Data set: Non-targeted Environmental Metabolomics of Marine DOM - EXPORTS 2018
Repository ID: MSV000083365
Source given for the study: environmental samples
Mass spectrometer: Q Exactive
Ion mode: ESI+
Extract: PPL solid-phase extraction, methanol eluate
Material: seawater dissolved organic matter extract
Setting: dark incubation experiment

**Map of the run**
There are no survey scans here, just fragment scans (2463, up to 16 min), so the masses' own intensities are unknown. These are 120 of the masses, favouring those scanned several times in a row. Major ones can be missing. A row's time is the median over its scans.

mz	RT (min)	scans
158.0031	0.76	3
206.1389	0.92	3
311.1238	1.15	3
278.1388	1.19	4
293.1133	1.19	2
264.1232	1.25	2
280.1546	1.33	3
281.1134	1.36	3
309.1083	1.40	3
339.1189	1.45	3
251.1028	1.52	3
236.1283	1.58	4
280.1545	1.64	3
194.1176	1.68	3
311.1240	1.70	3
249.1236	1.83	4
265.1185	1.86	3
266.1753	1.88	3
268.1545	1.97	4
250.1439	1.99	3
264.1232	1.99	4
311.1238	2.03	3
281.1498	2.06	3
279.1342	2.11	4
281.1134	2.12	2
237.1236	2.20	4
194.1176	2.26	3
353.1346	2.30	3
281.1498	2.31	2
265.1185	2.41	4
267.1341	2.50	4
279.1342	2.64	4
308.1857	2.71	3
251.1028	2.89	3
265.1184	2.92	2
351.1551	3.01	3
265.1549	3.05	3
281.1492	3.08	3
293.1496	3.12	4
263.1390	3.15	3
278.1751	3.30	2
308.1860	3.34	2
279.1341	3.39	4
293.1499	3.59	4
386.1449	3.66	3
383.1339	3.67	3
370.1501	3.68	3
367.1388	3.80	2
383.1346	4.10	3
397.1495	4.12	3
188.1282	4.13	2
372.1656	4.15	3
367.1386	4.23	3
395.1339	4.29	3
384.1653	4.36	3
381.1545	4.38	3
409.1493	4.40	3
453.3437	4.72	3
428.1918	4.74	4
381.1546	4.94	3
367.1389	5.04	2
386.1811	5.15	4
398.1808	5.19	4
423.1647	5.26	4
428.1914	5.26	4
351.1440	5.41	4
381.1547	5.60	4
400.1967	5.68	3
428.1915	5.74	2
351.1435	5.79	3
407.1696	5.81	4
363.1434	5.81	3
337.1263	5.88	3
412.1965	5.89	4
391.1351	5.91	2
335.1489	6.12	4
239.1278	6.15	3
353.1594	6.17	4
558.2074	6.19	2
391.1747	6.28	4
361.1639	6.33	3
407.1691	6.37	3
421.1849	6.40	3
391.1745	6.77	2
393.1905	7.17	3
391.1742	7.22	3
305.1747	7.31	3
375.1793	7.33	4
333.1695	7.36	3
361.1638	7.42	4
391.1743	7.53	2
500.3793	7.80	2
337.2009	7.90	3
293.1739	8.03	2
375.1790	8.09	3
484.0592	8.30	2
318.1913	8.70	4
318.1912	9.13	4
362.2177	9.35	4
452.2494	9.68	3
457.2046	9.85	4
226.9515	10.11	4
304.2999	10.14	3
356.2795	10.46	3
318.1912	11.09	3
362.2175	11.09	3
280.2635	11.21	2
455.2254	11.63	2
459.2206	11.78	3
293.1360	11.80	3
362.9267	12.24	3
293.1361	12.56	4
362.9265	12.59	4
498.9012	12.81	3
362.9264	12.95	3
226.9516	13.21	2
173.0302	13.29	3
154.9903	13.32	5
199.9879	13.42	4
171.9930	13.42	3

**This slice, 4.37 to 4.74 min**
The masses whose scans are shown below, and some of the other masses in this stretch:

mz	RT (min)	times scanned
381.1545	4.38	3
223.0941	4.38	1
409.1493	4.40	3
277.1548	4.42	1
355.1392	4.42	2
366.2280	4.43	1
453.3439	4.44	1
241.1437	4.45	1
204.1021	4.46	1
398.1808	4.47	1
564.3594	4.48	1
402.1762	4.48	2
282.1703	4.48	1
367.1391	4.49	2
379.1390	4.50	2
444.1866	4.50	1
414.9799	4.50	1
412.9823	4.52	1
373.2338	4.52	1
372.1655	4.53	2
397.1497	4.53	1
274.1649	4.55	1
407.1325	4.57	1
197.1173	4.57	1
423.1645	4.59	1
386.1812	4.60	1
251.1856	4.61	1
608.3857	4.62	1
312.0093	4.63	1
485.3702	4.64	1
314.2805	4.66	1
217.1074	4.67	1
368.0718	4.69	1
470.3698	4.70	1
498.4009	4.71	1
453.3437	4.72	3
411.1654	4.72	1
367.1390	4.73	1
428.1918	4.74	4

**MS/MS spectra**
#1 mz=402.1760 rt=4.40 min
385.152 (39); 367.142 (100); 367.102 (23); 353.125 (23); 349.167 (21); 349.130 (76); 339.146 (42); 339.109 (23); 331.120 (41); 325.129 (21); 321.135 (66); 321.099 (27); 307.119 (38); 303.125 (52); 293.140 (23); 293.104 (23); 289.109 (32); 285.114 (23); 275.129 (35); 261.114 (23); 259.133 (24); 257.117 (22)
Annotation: Composition C18H28NO9+; not identified further. A better scan would help confirm this.

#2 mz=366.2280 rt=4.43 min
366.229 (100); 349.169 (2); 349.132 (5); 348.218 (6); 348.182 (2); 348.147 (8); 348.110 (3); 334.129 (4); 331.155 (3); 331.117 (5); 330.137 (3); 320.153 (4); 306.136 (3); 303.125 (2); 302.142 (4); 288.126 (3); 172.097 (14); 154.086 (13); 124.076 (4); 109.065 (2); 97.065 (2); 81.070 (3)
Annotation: Composition C20H32NO5+; not identified further.

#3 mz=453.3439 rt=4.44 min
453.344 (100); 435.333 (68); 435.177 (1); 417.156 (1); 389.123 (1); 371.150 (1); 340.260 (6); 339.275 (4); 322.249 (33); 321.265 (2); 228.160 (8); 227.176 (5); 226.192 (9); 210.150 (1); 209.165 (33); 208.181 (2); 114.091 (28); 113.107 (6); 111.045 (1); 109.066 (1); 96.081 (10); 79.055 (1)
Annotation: Composition C24H45N4O4+; not identified further. Class: Lactams.
Peaks: 96.081 C6H10N+; 113.107 C6H13N2+; 114.091 C6H12NO+; 209.165 C12H21N2O+; 226.192 C12H24N3O+; 227.176 C12H23N2O2+; 228.160 C12H22NO3+; 322.249 C18H32N3O2+; 339.275 C18H35N4O2+; 340.260 C18H34N3O3+; 435.333 C24H43N4O3+ loss of H2O; 453.344 C24H45N4O4+ (precursor)

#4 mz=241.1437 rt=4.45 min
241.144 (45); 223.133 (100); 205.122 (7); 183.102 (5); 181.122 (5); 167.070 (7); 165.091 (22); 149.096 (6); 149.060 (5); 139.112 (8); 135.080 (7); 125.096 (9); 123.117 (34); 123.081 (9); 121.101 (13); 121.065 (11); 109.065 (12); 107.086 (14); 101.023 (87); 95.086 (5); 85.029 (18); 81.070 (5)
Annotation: C13H21O4+; most likely C13H20O4 as [M+H]+. No structure assigned.
Peaks: 81.070 C6H9+; 85.029 C4H5O2+; 95.086 C7H11+; 101.023 C4H5O3+; 107.086 C8H11+; 109.065 C7H9O+; 121.065 C8H9O+; 121.101 C9H13+; 123.117 C9H15+; 125.096 C8H13O+; 135.080 C9H11O+; 139.112 C9H15O+; 149.096 C10H13O+ loss of C3H8O3; 165.091 C10H13O2+ loss of C3H8O2; 167.070 C9H11O3+ loss of C4H10O; 181.122 C11H17O2+ loss of C2H4O2; 183.102 C10H15O3+ loss of C3H6O; 205.122 C13H17O2+ loss of 2 H2O; 223.133 C13H19O3+ loss of H2O; 241.144 C13H21O4+ (precursor)

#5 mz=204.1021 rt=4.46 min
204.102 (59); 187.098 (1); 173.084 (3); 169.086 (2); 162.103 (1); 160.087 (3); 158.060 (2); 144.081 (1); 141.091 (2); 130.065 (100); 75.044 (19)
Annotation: Composition C12H14NO2+; not identified further.
Peaks: 75.044 C3H7O2+; 130.065 C9H8N+ loss of C3H6O2; 204.102 C12H14NO2+ (precursor)

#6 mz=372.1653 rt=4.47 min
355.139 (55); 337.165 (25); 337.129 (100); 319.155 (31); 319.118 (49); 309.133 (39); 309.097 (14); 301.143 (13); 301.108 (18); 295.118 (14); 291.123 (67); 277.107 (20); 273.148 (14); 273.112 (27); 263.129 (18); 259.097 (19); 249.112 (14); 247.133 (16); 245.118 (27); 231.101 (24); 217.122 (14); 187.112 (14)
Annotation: C17H26NO8+; most likely C17H22O8 as [M+NH4]+. No structure assigned.
Peaks: 187.112 C13H15O+; 217.122 C14H17O2+; 231.101 C14H15O3+; 245.118 C15H17O3+; 247.133 C15H19O3+; 249.112 C14H17O4+; 259.097 C15H15O4+; 263.129 C15H19O4+; 273.112 C16H17O4+; 277.107 C15H17O5+; 291.123 C16H19O5+; 295.118 C15H19O6+ loss of C2H7NO2; 301.108 C17H17O5+; 309.097 C15H17O7+; 309.133 C16H21O6+ loss of CH5NO2; 319.118 C17H19O6+ loss of 2 H2O + NH3; 337.129 C17H21O7+ loss of H2O + NH3; 355.139 C17H23O8+ loss of NH3

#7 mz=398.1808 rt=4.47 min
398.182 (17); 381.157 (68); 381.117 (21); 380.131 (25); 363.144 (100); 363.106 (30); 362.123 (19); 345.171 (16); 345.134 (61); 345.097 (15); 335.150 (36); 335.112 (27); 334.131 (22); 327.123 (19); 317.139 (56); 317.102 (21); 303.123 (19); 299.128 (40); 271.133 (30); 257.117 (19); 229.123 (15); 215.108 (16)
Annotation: C19H28NO8+; most likely C19H24O8 as [M+NH4]+. No structure assigned.
Peaks: 229.123 C15H17O2+; 257.117 C16H17O3+; 271.133 C17H19O3+; 299.128 C18H19O4+; 303.123 C17H19O5+; 317.102 C17H17O6+; 317.139 C18H21O5+; 327.123 C19H19O5+; 335.112 C17H19O7+; 335.150 C18H23O6+ loss of CH5NO2; 345.134 C19H21O6+ loss of 2 H2O + NH3; 363.144 C19H23O7+ loss of H2O + NH3; 398.182 C19H28NO8+ (precursor)

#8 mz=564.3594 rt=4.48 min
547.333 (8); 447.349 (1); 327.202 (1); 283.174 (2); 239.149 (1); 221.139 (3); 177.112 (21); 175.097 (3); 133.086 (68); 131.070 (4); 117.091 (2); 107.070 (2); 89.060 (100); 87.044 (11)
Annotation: [M+NH4]+ of dodecaethylene glycol (C24H50O13); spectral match. C(COCCOCCOCCOCCOCCOCCOCCOCCOCCO)OCCOCCO. (Organic oxygen compounds > Organooxygen compounds).
Peaks: 87.044 C4H7O2+; 89.060 C4H9O2+; 117.091 C6H13O2+; 131.070 C6H11O3+; 133.086 C6H13O3+; 175.097 C8H15O4+; 177.112 C8H17O4+; 221.139 C10H21O5+; 547.333 C24H51O13+ loss of NH3

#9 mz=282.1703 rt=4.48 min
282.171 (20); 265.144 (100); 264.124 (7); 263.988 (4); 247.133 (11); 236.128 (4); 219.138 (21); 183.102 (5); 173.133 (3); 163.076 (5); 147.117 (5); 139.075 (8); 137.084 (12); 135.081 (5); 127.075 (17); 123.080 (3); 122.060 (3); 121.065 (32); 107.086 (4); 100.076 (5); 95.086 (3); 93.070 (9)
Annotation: Composition C15H24NO4+; not identified further.
Peaks: 93.070 C7H9+; 121.065 C8H9O+; 127.075 C7H11O2+; 135.081 C9H11O+; 139.075 C8H11O2+; 147.117 C11H15+; 163.076 C10H11O2+; 183.102 C10H15O3+ loss of C5H9NO; 219.138 C14H19O2+ loss of CH5NO2; 247.133 C15H19O3+ loss of H2O + NH3; 265.144 C15H21O4+ loss of NH3; 282.171 C15H24NO4+ (precursor)

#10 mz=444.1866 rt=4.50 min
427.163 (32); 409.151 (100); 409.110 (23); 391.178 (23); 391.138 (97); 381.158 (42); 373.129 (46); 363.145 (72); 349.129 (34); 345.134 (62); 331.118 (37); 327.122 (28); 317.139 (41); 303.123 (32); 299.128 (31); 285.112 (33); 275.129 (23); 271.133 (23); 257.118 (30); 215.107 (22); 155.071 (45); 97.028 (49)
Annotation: C20H30NO10+; most likely C20H26O10 as [M+NH4]+. No structure assigned.
Peaks: 97.028 C5H5O2+; 155.071 C8H11O3+; 215.107 C14H15O2+; 271.133 C17H19O3+; 275.129 C16H19O4+; 285.112 C17H17O4+; 299.128 C18H19O4+; 303.123 C17H19O5+; 317.139 C18H21O5+; 327.122 C19H19O5+; 331.118 C18H19O6+; 345.134 C19H21O6+; 349.129 C18H21O7+; 363.145 C19H23O7+; 373.129 C20H21O7+; 391.138 C20H23O8+ loss of 2 H2O + NH3

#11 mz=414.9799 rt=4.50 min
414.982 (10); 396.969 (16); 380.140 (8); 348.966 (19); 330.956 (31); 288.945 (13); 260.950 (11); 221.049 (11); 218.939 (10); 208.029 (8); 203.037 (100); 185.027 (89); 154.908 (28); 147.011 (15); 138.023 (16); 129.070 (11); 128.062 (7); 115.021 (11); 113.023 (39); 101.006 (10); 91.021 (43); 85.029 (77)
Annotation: Mass differences fit H2O to 396.969. Low-mass fragments fit 129.070 C10H9+, 113.023 C5H5O3+, 85.029 C4H5O2+. Tentative formulas, best first: C17H13Cl2O6S+ 0.09.

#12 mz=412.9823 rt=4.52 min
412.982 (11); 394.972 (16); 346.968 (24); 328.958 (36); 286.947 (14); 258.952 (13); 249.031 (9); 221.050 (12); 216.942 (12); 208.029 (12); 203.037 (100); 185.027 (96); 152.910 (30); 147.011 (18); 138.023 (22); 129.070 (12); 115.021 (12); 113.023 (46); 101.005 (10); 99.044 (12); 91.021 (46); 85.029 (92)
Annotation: Likely metal adduct ion.

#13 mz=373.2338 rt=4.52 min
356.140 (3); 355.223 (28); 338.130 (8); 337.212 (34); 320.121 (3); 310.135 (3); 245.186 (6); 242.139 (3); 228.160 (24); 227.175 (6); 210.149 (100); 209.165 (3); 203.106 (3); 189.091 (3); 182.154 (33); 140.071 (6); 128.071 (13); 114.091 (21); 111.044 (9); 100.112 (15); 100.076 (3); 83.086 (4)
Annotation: [M+H]+ of C18H32N2O6; a weak lead is O=C(O)CCCCC(=O)NCCCCCCNC(=O)CCCCC(=O)O or something close to it. Class: Carboxylic acids and derivatives.
Possible structures for C18H32N2O6 [M+H]+ (probability): 0.25 O=C(O)CCCCC(=O)NCCCCCCNC(=O)CCCCC(=O)O; 0.75 not listed
Peaks: 100.112 C6H14N+; 111.044 C6H7O2+; 114.091 C6H12NO+; 128.071 C6H10NO2+; 140.071 C7H10NO2+; 182.154 C11H20NO+; 210.149 C12H20NO2+; 227.175 C12H23N2O2+; 228.160 C12H22NO3+; 245.186 C12H25N2O3+; 337.212 C18H29N2O4+ loss of 2 H2O; 355.223 C18H31N2O5+ loss of H2O

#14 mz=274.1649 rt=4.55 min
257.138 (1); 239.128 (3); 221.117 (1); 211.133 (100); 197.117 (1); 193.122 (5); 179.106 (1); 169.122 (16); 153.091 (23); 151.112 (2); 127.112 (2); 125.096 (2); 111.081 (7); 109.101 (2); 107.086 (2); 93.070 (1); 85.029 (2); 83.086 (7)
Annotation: Composition C13H24NO5+; not identified further.
Peaks: 83.086 C6H11+; 111.081 C7H11O+; 153.091 C9H13O2+; 169.122 C10H17O2+; 193.122 C12H17O2+; 211.133 C12H19O3+ loss of CH5NO2

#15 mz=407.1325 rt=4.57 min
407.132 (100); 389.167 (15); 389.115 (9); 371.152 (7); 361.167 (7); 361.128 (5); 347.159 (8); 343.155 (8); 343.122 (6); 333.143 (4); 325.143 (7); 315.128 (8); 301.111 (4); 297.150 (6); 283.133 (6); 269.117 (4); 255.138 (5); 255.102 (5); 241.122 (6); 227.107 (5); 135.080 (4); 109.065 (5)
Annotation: Mass differences fit CH2O2 to 361.128. Low-mass fragments fit 135.080 C9H11O+, 109.065 C7H9O+.

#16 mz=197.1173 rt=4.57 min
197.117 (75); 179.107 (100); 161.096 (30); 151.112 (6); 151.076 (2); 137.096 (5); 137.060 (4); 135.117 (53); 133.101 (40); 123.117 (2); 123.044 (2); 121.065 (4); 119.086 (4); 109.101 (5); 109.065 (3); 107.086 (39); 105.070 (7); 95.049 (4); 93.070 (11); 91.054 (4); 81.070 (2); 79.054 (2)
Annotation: [M+H]+ of Loliolide (C11H16O3); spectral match. CC1(C)CC(O)CC2(C)OC(=O)C=C12.
Peaks: 79.054 C6H7+; 81.070 C6H9+; 91.054 C7H7+; 93.070 C7H9+; 95.049 C6H7O+; 105.070 C8H9+ loss of C3H8O3; 107.086 C8H11+ loss of C3H6O3; 109.065 C7H9O+ loss of C4H8O2; 109.101 C8H13+ loss of C3H4O3; 119.086 C9H11+ loss of C2H6O3; 121.065 C8H9O+ loss of C3H8O2; 123.044 C7H7O2+ loss of C4H10O; 123.117 C9H15+ loss of C2H2O3; 133.101 C10H13+ loss of CH2O2 + H2O; 135.117 C10H15+ loss of CH2O3; 137.060 C8H9O2+ loss of C3H8O; 137.096 C9H13O+ loss of C2H4O2; 151.076 C9H11O2+ loss of C2H6O; 151.112 C10H15O+ loss of CH2O2; 161.096 C11H13O+ loss of 2 H2O; 179.107 C11H15O2+ loss of H2O; 197.117 C11H17O3+ (precursor)

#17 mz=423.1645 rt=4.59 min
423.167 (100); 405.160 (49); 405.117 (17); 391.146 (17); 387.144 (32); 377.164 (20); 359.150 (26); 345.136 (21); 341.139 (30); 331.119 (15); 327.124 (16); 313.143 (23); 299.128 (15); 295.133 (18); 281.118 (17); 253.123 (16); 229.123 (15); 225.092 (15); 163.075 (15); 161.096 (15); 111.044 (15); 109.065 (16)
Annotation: C21H27O9+; most likely C21H26O9 as [M+H]+. No structure assigned.
Peaks: 109.065 C7H9O+; 111.044 C6H7O2+; 161.096 C11H13O+; 163.075 C10H11O2+; 225.092 C15H13O2+; 229.123 C15H17O2+; 253.123 C17H17O2+; 281.118 C18H17O3+; 295.133 C19H19O3+; 299.128 C18H19O4+; 313.143 C19H21O4+; 327.124 C19H19O5+; 331.119 C18H19O6+ loss of C3H8O3; 341.139 C20H21O5+; 359.150 C20H23O6+ loss of CH2O2 + H2O; 387.144 C21H23O7+ loss of 2 H2O; 423.167 C21H27O9+ (precursor)

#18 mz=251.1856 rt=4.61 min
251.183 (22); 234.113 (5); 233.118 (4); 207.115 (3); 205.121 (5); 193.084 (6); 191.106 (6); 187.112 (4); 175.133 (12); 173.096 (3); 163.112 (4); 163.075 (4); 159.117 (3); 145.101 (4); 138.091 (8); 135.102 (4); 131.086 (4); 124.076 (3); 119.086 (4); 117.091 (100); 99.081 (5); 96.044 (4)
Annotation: C12H27O5+; most likely C12H26O5 as [M+H]+. No structure assigned.
Peaks: 99.081 C6H11O+; 117.091 C6H13O2+; 135.102 C6H15O3+; 175.133 C9H19O3+ loss of C3H8O2; 251.183 C12H27O5+ (precursor)

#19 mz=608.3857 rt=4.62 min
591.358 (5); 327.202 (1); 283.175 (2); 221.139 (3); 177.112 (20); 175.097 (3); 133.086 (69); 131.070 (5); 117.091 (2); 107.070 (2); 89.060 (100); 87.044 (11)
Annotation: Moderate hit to HO-PEG13-OH, OCCOCCOCCOCCOCCOCCOCCOCCOCCOCCOCCOCCOCCO; C26H54O14 as [M+NH4]+. The formula is firmer than the structure.
Peaks: 87.044 C4H7O2+; 89.060 C4H9O2+; 117.091 C6H13O2+; 133.086 C6H13O3+; 177.112 C8H17O4+; 221.139 C10H21O5+

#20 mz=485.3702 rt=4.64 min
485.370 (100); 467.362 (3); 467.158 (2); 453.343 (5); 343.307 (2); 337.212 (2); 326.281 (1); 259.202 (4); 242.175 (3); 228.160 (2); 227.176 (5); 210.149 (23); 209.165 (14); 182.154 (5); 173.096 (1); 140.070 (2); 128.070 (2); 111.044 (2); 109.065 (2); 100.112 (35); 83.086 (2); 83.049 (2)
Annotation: C25H49N4O5+; most likely C25H48N4O5 as [M+H]+. No structure assigned.
Peaks: 83.049 C5H7O+; 83.086 C6H11+; 100.112 C6H14N+; 109.065 C7H9O+; 111.044 C6H7O2+; 128.070 C6H10NO2+; 140.070 C7H10NO2+; 173.096 C12H13O+; 182.154 C11H20NO+; 209.165 C12H21N2O+; 210.149 C12H20NO2+; 227.176 C12H23N2O2+; 228.160 C12H22NO3+; 242.175 C13H24NO3+; 259.202 C13H27N2O3+; 326.281 C18H36N3O2+; 343.307 C18H39N4O2+; 453.343 C24H45N4O4+ loss of CH4O; 485.370 C25H49N4O5+ (precursor)

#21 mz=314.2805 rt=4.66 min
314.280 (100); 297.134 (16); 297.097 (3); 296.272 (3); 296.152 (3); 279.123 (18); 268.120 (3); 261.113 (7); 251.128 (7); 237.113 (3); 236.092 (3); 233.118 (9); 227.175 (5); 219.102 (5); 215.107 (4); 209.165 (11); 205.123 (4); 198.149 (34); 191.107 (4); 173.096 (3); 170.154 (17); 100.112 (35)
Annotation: C17H36N3O2+; most likely C17H35N3O2 as [M+H]+. No structure assigned.
Possible structures for C17H35N3O2 [M+H]+ (probability): 0.16 CCCCCNC(=O)CCCCC(=O)NCCCCCCN (in silico); 0.84 not listed
Peaks: 100.112 C6H14N+; 170.154 C10H20NO+; 198.149 C11H20NO2+; 227.175 C12H23N2O2+ loss of C5H13N; 314.280 C17H36N3O2+ (precursor)

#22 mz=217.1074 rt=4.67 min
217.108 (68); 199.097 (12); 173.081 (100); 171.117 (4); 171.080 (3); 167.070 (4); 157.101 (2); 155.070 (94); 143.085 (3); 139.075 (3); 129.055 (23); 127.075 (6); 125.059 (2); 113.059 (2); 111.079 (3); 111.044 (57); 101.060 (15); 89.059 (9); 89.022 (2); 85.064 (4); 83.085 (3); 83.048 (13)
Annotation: Tentatively Lactone G (AA-DEG), O=C1CCCCC(=O)OCCOCCO1 (C10H16O5, [M+H]+).
Possible structures for C10H16O5 [M+H]+ (probability): 0.61 Lactone G (AA-DEG), O=C1CCCCC(=O)OCCOCCO1; 0.39 not listed
Peaks: 83.048 C5H7O+; 89.059 C4H9O2+; 101.060 C5H9O2+; 111.044 C6H7O2+; 127.075 C7H11O2+ loss of C3H6O3; 129.055 C6H9O3+ loss of C4H8O2; 155.070 C8H11O3+ loss of C2H6O2; 173.081 C8H13O4+ loss of C2H4O; 199.097 C10H15O4+ loss of H2O; 217.108 C10H17O5+ (precursor)

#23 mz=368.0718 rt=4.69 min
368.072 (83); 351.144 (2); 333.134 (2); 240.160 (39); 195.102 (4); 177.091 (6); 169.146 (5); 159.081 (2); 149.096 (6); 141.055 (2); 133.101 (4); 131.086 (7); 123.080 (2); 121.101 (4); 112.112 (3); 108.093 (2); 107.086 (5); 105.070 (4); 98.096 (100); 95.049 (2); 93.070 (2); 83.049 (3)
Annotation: Low-mass fragments fit 149.096 C10H13O+, 131.086 C10H11+, 107.086 C8H11+, 98.096 C6H12N+.

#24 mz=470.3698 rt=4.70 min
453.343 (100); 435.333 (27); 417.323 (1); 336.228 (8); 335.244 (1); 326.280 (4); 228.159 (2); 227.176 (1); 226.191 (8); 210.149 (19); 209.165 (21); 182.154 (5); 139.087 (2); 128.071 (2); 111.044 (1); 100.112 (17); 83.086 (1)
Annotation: Tentatively O=C1CCCCC(=O)NCCCCCCNC(=O)CCCCC(=O)NCCCCCCN1 (C24H44N4O4, [M+NH4]+).
Possible structures for C24H44N4O4 [M+NH4]+ (probability): 0.68 O=C1CCCCC(=O)NCCCCCCNC(=O)CCCCC(=O)NCCCCCCN1; 0.32 not listed
Peaks: 100.112 C6H14N+; 182.154 C11H20NO+; 209.165 C12H21N2O+; 210.149 C12H20NO2+; 226.191 C12H24N3O+; 326.280 C18H36N3O2+; 435.333 C24H43N4O3+ loss of H2O + NH3; 453.343 C24H45N4O4+ loss of NH3

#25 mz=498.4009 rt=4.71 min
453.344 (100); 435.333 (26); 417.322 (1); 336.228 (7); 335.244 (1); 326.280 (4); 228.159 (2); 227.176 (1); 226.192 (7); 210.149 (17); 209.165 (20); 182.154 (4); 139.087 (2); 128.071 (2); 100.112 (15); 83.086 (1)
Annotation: Tentative composition C25H56NO8+. This spectrum alone may not be enough to confirm it.
Possible structures for C25H52O8 [M+NH4]+ (probability): 0.29 CCCCCCCCCCCOCCOCCOCCOCCOCCOCCOCCO; 0.71 not listed
Peaks: 182.154 C11H20NO+; 210.149 C12H20NO2+; 435.333 C23H47O7+; 453.344 C23H49O8+ loss of C2H7N

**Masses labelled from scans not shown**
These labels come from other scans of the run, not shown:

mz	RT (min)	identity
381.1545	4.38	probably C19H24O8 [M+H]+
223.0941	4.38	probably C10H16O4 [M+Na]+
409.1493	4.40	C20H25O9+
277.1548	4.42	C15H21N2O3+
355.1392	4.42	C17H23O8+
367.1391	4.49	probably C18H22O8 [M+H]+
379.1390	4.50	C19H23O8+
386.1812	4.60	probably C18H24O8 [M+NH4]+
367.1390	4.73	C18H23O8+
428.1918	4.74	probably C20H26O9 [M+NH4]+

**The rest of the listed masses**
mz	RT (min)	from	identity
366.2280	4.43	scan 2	probably C20H32NO5+
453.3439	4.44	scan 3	C24H45N4O4+
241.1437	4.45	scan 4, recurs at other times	probably C13H20O4 [M+H]+ (perhaps background, or a peak's tail)
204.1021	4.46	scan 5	C12H14NO2+
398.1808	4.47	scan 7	probably C19H24O8 [M+NH4]+
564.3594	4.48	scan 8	putatively dodecaethylene glycol, C24H50O13 [M+NH4]+, usually a lab contaminant
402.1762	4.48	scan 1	probably C18H28NO9+
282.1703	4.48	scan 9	C15H24NO4+
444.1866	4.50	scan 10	probably C20H26O10 [M+NH4]+
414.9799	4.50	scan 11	no label
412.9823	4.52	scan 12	probably a metal adduct ion
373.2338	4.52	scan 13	tentatively O=C(O)CCCCC(=O)NCCCCCCNC(=O)CCCCC(=O)O or an isomer, C18H32N2O6 [M+H]+, usually a lab contaminant
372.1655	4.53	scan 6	probably C17H22O8 [M+NH4]+
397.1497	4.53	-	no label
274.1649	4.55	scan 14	C13H24NO5+
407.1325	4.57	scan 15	no label
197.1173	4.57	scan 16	putatively Loliolide, C11H16O3 [M+H]+
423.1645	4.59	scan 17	probably C21H26O9 [M+H]+
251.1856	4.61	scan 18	probably C12H26O5 [M+H]+
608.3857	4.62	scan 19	tentatively HO-PEG13-OH or an isomer, C26H54O14 [M+NH4]+, usually a lab contaminant
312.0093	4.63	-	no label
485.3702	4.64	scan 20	probably C25H48N4O5 [M+H]+
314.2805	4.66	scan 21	probably C17H35N3O2 [M+H]+
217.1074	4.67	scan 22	tentatively Lactone G (AA-DEG), C10H16O5 [M+H]+, usually a lab contaminant
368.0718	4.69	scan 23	no label
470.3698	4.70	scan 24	tentatively O=C1CCCCC(=O)NCCCCCCNC(=O)CCCCC(=O)NCCCCCCN1, C24H44N4O4 [M+NH4]+, usually a lab contaminant
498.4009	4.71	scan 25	tentatively C25H56NO8+
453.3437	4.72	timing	probably [M+H]+ of the molecule that gives 470.3698 (tentatively O=C1CCCCC(=O)NCCCCCCNC(=O)CCCCC(=O)NCCCCCCN1), usually a lab contaminant
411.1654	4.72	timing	probably [M+H]+ of the molecule that gives 428.1918 (C20H26O9)

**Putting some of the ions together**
- At 4.70 min, 2 masses probably come from one molecule, tentatively O=C1CCCCC(=O)NCCCCCCNC(=O)CCCCC(=O)NCCCCCCN1 (C24H44N4O4), usually a lab contaminant: 470.3698 [M+NH4]+ and 453.3437 [M+H]+.
- At 4.74 min, 2 masses probably come from one molecule, C20H26O9: 428.1918 [M+NH4]+ and 411.1654 [M+H]+.